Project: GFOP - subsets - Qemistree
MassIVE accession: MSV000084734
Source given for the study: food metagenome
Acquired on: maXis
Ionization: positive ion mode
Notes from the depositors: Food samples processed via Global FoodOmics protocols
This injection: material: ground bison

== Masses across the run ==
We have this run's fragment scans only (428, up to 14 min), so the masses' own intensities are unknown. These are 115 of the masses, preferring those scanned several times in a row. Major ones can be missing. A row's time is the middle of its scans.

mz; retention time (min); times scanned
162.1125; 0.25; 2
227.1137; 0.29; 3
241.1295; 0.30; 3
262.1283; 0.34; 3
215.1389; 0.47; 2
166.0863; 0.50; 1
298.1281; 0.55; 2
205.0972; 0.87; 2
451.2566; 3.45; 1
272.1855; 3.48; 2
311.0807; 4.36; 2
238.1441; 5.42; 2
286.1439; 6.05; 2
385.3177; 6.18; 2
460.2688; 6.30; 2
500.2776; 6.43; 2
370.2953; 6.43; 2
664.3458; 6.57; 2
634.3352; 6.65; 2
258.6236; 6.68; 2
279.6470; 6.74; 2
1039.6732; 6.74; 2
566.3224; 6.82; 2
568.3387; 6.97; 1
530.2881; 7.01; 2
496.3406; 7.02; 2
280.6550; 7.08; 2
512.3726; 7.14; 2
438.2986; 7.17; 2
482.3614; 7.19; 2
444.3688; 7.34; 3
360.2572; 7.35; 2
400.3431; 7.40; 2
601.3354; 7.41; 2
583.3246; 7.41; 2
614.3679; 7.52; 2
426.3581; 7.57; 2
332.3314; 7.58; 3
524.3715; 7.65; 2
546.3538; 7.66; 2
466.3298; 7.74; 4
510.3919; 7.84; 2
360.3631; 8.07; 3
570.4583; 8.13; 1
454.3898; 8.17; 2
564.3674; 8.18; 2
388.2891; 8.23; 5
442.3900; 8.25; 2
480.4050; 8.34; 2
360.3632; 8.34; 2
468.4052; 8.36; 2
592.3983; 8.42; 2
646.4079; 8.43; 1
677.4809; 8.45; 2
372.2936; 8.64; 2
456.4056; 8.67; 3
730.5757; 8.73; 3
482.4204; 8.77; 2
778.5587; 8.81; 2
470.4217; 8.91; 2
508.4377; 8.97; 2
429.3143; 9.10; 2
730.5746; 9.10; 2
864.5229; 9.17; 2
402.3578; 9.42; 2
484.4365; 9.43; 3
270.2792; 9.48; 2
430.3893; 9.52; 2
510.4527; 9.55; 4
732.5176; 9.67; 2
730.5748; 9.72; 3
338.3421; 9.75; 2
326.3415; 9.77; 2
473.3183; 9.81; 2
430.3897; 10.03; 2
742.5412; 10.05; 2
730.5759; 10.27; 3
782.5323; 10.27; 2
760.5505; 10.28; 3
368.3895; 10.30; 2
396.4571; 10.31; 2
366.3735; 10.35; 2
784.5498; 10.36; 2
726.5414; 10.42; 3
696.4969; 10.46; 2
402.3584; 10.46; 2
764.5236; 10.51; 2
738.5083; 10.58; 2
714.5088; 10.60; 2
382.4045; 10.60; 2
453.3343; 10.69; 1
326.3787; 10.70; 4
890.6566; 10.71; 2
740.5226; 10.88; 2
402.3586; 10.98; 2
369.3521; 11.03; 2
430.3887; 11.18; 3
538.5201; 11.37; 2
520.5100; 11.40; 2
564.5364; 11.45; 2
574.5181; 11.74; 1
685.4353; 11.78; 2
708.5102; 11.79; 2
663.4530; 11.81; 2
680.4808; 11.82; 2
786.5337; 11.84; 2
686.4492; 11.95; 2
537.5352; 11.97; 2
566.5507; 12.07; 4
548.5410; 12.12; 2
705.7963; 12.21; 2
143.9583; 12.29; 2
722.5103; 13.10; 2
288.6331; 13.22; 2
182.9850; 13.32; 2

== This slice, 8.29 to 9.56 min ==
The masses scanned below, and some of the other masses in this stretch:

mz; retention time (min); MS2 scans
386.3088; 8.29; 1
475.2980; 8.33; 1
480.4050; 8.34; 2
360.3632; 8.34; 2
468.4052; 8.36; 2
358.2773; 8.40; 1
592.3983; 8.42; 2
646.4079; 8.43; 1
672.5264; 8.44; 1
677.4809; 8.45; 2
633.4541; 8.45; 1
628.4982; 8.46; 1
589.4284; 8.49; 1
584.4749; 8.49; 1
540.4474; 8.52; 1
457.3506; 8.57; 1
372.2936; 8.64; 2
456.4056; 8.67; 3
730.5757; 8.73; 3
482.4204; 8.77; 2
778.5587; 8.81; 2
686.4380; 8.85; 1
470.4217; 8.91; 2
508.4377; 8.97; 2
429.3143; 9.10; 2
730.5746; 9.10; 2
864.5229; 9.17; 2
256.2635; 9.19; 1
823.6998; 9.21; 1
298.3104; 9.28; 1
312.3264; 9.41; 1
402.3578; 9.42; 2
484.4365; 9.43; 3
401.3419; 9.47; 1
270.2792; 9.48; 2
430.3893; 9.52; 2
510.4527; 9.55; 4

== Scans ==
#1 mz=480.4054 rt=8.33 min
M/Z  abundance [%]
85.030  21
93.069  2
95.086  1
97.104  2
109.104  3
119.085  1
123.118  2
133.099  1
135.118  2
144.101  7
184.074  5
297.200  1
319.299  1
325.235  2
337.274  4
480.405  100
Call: Ion formula C29H54NO4+; adduct and structure open. This scan alone may not settle the call.

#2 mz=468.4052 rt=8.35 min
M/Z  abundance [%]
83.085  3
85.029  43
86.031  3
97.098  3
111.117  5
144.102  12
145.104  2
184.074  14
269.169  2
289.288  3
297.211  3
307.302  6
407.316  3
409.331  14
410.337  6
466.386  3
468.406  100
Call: acylcarnitine; CAR 21:1; C28H53NO4; [M+H]+.
Peak formulas, by exact mass: 468.406 C28H54NO4+ (precursor); 409.331 C25H45O4+ (loss of C3H9N); 289.288 C21H37+ (loss of C7H17NO4); 144.102 C7H14NO2+; 111.117 C8H15+; 85.029 C4H5O2+; 83.085 C6H11+

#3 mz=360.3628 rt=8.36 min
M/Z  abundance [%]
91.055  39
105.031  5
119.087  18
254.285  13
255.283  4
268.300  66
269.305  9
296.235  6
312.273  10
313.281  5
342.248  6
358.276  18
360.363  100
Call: Candidate ion formulas, none certain: C25H46N+, score 0.67. Under C25H46N+: assigned product ions: 268.300 C18H38N+, 254.285 C17H36N+, 91.055 C7H7+.

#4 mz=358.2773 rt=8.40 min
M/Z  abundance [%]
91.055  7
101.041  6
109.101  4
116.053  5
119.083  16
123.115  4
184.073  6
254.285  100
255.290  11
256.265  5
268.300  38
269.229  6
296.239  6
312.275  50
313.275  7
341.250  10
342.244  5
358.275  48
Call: C20H40NO2S+; most likely C20H39NO2S as [M+H]+. No structure assigned.
Structure candidates for C20H39NO2S [M+H]+, most likely first: CCCCCCCCCCCCCCCCC1NC(C(=O)O)CS1 (in silico) 19%; none of these 81%
Peak formulas, by exact mass: 358.275 C20H40NO2S+ (precursor); 342.244 C19H36NO2S+ (loss of CH4); 341.250 C20H37O2S+ (loss of NH3); 296.239 C18H34NS+ (loss of C2H6O2); 269.229 C17H33S+ (loss of C3H7NO2); 268.300 C18H38N+ (loss of C2H2O2S); 254.285 C17H36N+ (loss of C3H4O2S); 116.053 C5H10NS+; 109.101 C8H13+; 101.041 C5H9S+

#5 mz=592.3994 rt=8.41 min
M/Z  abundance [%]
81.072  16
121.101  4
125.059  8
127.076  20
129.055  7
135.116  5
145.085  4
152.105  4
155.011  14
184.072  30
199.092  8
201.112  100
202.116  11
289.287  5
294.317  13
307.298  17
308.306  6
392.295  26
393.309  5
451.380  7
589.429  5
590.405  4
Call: Ion formula C30H59NO8P+; adduct and structure open. Likely class: Glycerophospholipids.
Peak formulas, by exact mass: 451.380 C28H51O4+ (loss of C2H8NO4P); 307.298 C21H39O+; 294.317 C20H40N+; 201.112 C10H17O4+; 155.011 C3H8O5P+; 135.116 C10H15+; 129.055 C6H9O3+; 127.076 C7H11O2+; 125.059 C7H9O2+; 121.101 C9H13+

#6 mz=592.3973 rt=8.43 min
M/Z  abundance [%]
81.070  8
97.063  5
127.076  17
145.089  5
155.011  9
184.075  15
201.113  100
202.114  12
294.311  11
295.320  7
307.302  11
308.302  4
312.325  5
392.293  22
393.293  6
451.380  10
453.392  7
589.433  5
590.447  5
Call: Neutral losses: C2H8NO4P to 451.380. Fragments with one fitting formula: 81.070 C6H9+.

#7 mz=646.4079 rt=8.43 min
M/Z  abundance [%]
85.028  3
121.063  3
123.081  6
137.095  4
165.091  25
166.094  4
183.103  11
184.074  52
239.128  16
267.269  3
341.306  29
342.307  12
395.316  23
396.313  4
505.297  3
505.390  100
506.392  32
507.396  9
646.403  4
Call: Ion formula C33H61NO9P+; adduct and structure open. Likely class: Glycerophospholipids.
Peak formulas, by exact mass: 646.403 C33H61NO9P+ (precursor); 505.390 C31H53O5+ (loss of C2H8NO4P); 395.316 C24H43O4+; 341.306 C21H41O3+; 239.128 C13H19O4+; 165.091 C10H13O2+; 123.081 C8H11O+

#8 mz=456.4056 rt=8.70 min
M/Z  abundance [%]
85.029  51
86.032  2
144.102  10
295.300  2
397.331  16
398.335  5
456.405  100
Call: Level 3: CAR 20:0 | C27H53NO4 | [M+H]+.
Peak formulas, by exact mass: 456.405 C27H54NO4+ (precursor); 397.331 C24H45O4+ (loss of C3H9N); 295.300 C20H39O+ (loss of C7H15NO3); 144.102 C7H14NO2+; 85.029 C4H5O2+

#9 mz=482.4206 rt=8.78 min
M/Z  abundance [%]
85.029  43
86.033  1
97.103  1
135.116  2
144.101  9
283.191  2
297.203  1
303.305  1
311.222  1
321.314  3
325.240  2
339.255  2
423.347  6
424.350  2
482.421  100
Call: Lipid: CAR 22:1 (C29H55NO4, [M+H]+). Double-bond position and branching are not determined.
Peak formulas, by exact mass: 482.421 C29H56NO4+ (precursor); 423.347 C26H47O4+ (loss of C3H9N); 339.255 C20H35O4+ (loss of C9H21N); 321.314 C22H41O+ (loss of C7H15NO3); 283.191 C16H27O4+ (loss of C13H29N); 144.101 C7H14NO2+; 85.029 C4H5O2+

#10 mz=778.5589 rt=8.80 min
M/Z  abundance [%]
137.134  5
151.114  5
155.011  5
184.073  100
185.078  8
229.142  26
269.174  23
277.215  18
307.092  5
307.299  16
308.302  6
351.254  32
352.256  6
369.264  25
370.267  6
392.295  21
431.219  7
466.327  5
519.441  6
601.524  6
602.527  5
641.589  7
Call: Likely the lipid PE O-36:2;O3 (C41H80NO10P, [M+H]+).
Peak formulas, by exact mass: 602.527 C35H73NO4P+ (loss of C6H8O6); 519.441 C33H59O4+; 466.327 C23H49NO6P+; 392.295 C27H38NO+; 369.264 C21H37O5+; 351.254 C21H35O4+; 307.299 C21H39O+; 307.092 C12H20O7P+; 277.215 C18H29O2+; 269.174 C15H25O4+; 155.011 C3H8O5P+

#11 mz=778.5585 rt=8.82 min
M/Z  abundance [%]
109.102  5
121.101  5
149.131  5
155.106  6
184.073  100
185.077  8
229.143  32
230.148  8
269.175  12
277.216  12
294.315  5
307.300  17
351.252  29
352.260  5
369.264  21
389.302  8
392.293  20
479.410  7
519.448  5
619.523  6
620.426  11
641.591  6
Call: Likely the lipid PE O-36:2;O3 (C41H80NO10P, [M+H]+).
Peak formulas, by exact mass: 620.426 C32H63NO8P+ (loss of C9H18O2); 619.523 C39H72O3P+; 479.410 C30H55O4+; 369.264 C21H37O5+; 352.260 C17H39NO4P+; 351.252 C21H35O4+; 307.300 C21H39O+; 294.315 C20H40N+; 277.216 C18H29O2+; 269.175 C15H25O4+; 229.143 C12H21O4+; 155.106 C9H15O2+; 121.101 C9H13+; 109.102 C8H13+

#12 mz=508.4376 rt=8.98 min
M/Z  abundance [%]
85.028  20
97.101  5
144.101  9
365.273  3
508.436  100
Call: Tentative composition C31H58NO4+.
Peak formulas, by exact mass: 508.436 C31H58NO4+ (precursor); 144.101 C7H14NO2+; 97.101 C7H13+; 85.028 C4H5O2+

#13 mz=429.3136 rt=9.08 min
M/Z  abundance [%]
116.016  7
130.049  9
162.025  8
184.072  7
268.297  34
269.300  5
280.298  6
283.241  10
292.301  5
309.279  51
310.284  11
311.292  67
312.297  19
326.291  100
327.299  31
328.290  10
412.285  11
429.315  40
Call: Tentative composition C23H45N2O3S+. This scan alone may not settle the call.

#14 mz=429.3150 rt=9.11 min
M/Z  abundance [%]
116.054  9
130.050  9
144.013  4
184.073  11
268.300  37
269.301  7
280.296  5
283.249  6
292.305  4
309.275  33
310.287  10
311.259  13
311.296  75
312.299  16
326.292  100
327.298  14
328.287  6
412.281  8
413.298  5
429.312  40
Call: C23H45N2O3S+; most likely C23H44N2O3S as [M+H]+. No structure assigned. Likely class: Carboxylic acids and derivatives. This scan alone may not settle the call.
Structure candidates for C23H44N2O3S [M+H]+, most likely first: CCCCCCCCCCCCCCCCCC1NC(C(=O)NCC(=O)O)CS1 (in silico) 8%; CCCCCCCCC=CCCCCCCCCNC(CS)C(=O)NCC(=O)O (in silico) 5%; none of these 87%
Peak formulas, by exact mass: 429.312 C23H45N2O3S+ (precursor); 311.296 C20H39O2+ (loss of C3H6N2OS); 311.259 C19H35O3+ (loss of C4H10N2S); 268.300 C18H38N+ (loss of C5H7NO3S); 130.050 C5H8NO3+

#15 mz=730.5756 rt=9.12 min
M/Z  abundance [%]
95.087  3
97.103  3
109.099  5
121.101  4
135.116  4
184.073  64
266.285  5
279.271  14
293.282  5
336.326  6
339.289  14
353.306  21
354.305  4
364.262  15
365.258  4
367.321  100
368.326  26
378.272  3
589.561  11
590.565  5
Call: Ion formula C41H81NO7P+; adduct and structure open. Likely class: Glycerophospholipids.
Peak formulas, by exact mass: 590.565 C35H77NO3P+ (loss of C6H4O4); 367.321 C23H43O3+; 353.306 C22H41O3+; 339.289 C21H39O3+; 336.326 C22H42NO+; 266.285 C18H36N+; 121.101 C9H13+

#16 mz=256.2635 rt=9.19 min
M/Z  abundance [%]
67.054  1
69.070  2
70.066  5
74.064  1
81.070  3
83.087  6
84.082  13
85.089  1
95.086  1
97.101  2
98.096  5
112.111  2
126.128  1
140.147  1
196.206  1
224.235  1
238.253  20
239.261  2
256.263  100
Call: C16H34NO+; most likely C16H33NO as [M+H]+. No structure assigned.
Peak formulas, by exact mass: 256.263 C16H34NO+ (precursor); 238.253 C16H32N+ (loss of H2O); 126.128 C8H16N+ (loss of C8H18O); 112.111 C7H14N+ (loss of C9H20O); 98.096 C6H12N+ (loss of C10H22O); 97.101 C7H13+ (loss of C9H21NO); 95.086 C7H11+; 84.082 C5H10N+ (loss of C11H24O); 81.070 C6H9+; 69.070 C5H9+ (loss of C11H25NO); 67.054 C5H7+

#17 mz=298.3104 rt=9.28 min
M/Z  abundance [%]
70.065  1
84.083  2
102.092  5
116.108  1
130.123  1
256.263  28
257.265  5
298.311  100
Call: C19H40NO+; most likely C19H39NO as [M+H]+. No structure assigned.
Peak formulas, by exact mass: 298.311 C19H40NO+ (precursor); 256.263 C16H34NO+ (loss of C3H6); 130.123 C7H16NO+ (loss of C12H24); 116.108 C6H14NO+ (loss of C13H26); 102.092 C5H12NO+ (loss of C14H28); 70.065 C4H8N+

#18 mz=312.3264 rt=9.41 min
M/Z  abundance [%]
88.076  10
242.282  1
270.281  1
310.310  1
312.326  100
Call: C20H42NO+; most likely C20H41NO as [M+H]+. No structure assigned.
Structure candidates for C20H41NO [M+H]+, most likely first: N-hexadecylbutanamide, CCCCCCCCCCCCCCCCNC(=O)CCC 15%; N-hexadecyl-2-methylpropanamide, CCCCCCCCCCCCCCCCNC(=O)C(C)C 6%; 4-hexadecylmorpholine, CCCCCCCCCCCCCCCCN1CCOCC1 4%; none of these 75%
Peak formulas, by exact mass: 312.326 C20H42NO+ (precursor); 88.076 C4H10NO+

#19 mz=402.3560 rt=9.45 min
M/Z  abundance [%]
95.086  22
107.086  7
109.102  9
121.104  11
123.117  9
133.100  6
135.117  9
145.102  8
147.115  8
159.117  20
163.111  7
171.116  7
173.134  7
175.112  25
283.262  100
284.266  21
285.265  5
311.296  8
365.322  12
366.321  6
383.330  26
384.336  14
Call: Candidate ion formulas, none certain: C23H48NO4+, score 0.35. Fragments with one fitting formula: 171.116 C13H15+, 159.117 C12H15+, 135.117 C10H15+, 123.117 C9H15+, 109.102 C8H13+, 107.086 C8H11+, 95.086 C7H11+.

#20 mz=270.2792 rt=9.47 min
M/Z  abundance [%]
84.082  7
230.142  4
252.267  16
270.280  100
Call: Ion formula C17H36NO+; adduct and structure open.

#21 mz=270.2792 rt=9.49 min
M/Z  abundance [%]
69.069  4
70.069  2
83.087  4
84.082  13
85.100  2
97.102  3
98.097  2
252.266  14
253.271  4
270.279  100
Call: Ion formula C17H36NO+; adduct and structure open. This scan alone may not settle the call.

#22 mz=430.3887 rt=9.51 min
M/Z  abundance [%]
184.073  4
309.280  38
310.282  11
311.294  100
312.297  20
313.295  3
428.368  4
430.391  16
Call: Candidate ion formulas, none certain: C25H52NO4+, score 0.14.

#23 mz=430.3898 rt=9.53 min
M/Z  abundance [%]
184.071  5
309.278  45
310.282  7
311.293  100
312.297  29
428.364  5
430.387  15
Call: Candidate ion formulas, none certain: C25H52NO4+, score 0.21.

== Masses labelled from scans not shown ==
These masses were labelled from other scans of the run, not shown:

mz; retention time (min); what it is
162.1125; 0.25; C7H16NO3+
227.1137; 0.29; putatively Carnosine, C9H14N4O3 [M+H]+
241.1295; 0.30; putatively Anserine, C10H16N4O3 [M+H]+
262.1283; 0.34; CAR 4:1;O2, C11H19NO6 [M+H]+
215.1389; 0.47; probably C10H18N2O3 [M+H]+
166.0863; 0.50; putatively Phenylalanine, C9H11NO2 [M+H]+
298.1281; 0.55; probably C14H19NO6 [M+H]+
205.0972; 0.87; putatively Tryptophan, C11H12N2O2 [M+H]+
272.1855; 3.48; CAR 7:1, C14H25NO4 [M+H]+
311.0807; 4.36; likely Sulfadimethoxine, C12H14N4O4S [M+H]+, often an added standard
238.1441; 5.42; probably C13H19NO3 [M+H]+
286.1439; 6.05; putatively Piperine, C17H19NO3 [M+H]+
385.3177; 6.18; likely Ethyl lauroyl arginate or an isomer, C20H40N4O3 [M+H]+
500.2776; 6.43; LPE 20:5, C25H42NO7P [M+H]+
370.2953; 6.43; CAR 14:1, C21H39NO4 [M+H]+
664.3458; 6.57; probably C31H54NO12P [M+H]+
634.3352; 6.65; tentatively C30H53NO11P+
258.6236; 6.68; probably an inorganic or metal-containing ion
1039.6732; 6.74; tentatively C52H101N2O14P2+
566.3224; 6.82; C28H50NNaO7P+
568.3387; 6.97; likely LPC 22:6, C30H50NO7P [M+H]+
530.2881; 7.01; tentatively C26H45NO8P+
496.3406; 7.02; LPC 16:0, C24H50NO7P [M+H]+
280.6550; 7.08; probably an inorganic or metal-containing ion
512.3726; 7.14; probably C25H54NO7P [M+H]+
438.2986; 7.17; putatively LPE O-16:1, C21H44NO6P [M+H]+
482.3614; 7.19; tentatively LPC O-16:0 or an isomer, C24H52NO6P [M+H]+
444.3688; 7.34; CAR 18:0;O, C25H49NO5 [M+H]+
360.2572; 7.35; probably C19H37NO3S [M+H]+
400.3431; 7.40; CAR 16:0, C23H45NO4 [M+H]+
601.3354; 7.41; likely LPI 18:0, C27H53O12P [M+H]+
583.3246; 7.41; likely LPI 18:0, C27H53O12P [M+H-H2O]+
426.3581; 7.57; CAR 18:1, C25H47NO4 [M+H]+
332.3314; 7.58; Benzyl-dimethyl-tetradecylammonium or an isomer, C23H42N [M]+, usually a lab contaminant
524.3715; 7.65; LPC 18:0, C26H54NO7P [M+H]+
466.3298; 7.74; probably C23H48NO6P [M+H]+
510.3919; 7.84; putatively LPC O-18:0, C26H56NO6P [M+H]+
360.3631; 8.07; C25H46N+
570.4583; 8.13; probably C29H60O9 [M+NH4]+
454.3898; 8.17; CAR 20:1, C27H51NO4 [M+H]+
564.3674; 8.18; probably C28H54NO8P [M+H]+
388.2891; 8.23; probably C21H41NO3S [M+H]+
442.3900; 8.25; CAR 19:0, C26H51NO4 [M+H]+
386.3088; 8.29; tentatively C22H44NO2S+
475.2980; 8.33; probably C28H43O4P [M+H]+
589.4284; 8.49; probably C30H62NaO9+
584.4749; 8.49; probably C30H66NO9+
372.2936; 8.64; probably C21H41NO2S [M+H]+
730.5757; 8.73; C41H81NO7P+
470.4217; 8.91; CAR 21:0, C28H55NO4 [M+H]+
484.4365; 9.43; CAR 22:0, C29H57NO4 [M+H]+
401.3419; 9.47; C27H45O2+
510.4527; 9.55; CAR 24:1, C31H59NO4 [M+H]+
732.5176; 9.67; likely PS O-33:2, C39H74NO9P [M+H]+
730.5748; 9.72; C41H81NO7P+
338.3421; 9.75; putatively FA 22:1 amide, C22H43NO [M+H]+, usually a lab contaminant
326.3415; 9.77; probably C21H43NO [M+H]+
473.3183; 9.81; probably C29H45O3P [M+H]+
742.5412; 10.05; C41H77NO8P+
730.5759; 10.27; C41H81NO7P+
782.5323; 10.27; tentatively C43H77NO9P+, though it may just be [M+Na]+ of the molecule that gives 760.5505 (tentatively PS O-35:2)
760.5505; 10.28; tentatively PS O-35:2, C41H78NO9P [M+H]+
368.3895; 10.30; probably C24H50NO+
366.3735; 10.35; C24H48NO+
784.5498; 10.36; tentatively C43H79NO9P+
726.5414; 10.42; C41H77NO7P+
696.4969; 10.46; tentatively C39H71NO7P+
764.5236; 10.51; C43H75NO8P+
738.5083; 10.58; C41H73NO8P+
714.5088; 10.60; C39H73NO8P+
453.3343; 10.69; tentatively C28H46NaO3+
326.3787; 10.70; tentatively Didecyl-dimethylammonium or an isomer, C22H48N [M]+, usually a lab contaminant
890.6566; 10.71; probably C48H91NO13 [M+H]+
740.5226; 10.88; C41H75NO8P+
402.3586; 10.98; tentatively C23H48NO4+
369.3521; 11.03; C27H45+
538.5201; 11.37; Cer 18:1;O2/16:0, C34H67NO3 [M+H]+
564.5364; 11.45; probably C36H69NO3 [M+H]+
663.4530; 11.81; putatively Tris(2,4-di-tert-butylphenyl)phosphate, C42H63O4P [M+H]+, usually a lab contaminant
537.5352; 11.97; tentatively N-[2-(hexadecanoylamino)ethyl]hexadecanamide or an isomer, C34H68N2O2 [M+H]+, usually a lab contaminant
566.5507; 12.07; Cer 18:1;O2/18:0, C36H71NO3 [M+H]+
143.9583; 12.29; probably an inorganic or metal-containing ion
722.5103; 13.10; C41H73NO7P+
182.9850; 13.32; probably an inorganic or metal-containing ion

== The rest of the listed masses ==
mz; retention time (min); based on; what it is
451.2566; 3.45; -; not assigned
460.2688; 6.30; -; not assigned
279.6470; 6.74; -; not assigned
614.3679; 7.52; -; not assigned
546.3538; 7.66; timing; probably [M+Na]+ of the molecule that gives 524.3715 (LPC 18:0)
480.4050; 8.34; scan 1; probably C29H54NO4+
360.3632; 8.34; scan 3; not assigned
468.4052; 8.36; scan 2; CAR 21:1, C28H53NO4 [M+H]+
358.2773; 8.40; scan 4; probably C20H39NO2S [M+H]+
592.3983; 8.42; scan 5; C30H59NO8P+
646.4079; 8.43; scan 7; C33H61NO9P+
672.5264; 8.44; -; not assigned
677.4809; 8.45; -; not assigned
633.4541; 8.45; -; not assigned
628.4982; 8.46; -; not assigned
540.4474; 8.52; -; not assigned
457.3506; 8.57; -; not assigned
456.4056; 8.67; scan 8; CAR 20:0, C27H53NO4 [M+H]+
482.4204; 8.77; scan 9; CAR 22:1, C29H55NO4 [M+H]+
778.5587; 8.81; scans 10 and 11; likely PE O-36:2;O3, C41H80NO10P [M+H]+
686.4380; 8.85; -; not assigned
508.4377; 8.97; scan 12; tentatively C31H58NO4+
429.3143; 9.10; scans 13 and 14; probably C23H44N2O3S [M+H]+
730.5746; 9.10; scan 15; C41H81NO7P+
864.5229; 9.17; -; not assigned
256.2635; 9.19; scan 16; probably C16H33NO [M+H]+
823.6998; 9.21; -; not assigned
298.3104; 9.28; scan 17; probably C19H39NO [M+H]+
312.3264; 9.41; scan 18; probably C20H41NO [M+H]+
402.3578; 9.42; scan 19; not assigned
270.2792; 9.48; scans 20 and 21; probably C17H36NO+
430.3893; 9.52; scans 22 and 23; not assigned
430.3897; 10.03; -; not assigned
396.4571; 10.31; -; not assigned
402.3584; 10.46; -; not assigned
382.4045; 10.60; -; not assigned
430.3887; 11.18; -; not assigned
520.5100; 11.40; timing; probably [M+H-H2O]+ of the molecule that gives 538.5201 (Cer 18:1;O2/16:0)
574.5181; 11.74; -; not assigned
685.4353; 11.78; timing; probably [M+Na]+ of the molecule that gives 663.4530 (putatively Tris(2,4-di-tert-butylphenyl)phosphate), usually a lab contaminant
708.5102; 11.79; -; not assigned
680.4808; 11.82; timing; probably [M+NH4]+ of the molecule that gives 663.4530 (putatively Tris(2,4-di-tert-butylphenyl)phosphate), usually a lab contaminant
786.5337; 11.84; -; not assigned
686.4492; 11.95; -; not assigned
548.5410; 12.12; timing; probably [M+H-H2O]+ of the molecule that gives 566.5507 (Cer 18:1;O2/18:0)
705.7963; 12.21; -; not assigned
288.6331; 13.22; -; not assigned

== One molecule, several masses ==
- At 7.65 min, 2 masses probably come from one molecule, LPC 18:0 (C26H54NO7P): 524.3715 [M+H]+ and 546.3538 [M+Na]+.
- At 11.37 min, 2 masses probably come from one molecule, Cer 18:1;O2/16:0 (C34H67NO3): 538.5201 [M+H]+ and 520.5100 [M+H-H2O]+.
- At 11.81 min, 3 masses probably come from one molecule, putatively Tris(2,4-di-tert-butylphenyl)phosphate (C42H63O4P), usually a lab contaminant: 663.4530 [M+H]+, 685.4353 [M+Na]+ and 680.4808 [M+NH4]+.
- At 12.07 min, 2 masses probably come from one molecule, Cer 18:1;O2/18:0 (C36H71NO3): 566.5507 [M+H]+ and 548.5410 [M+H-H2O]+.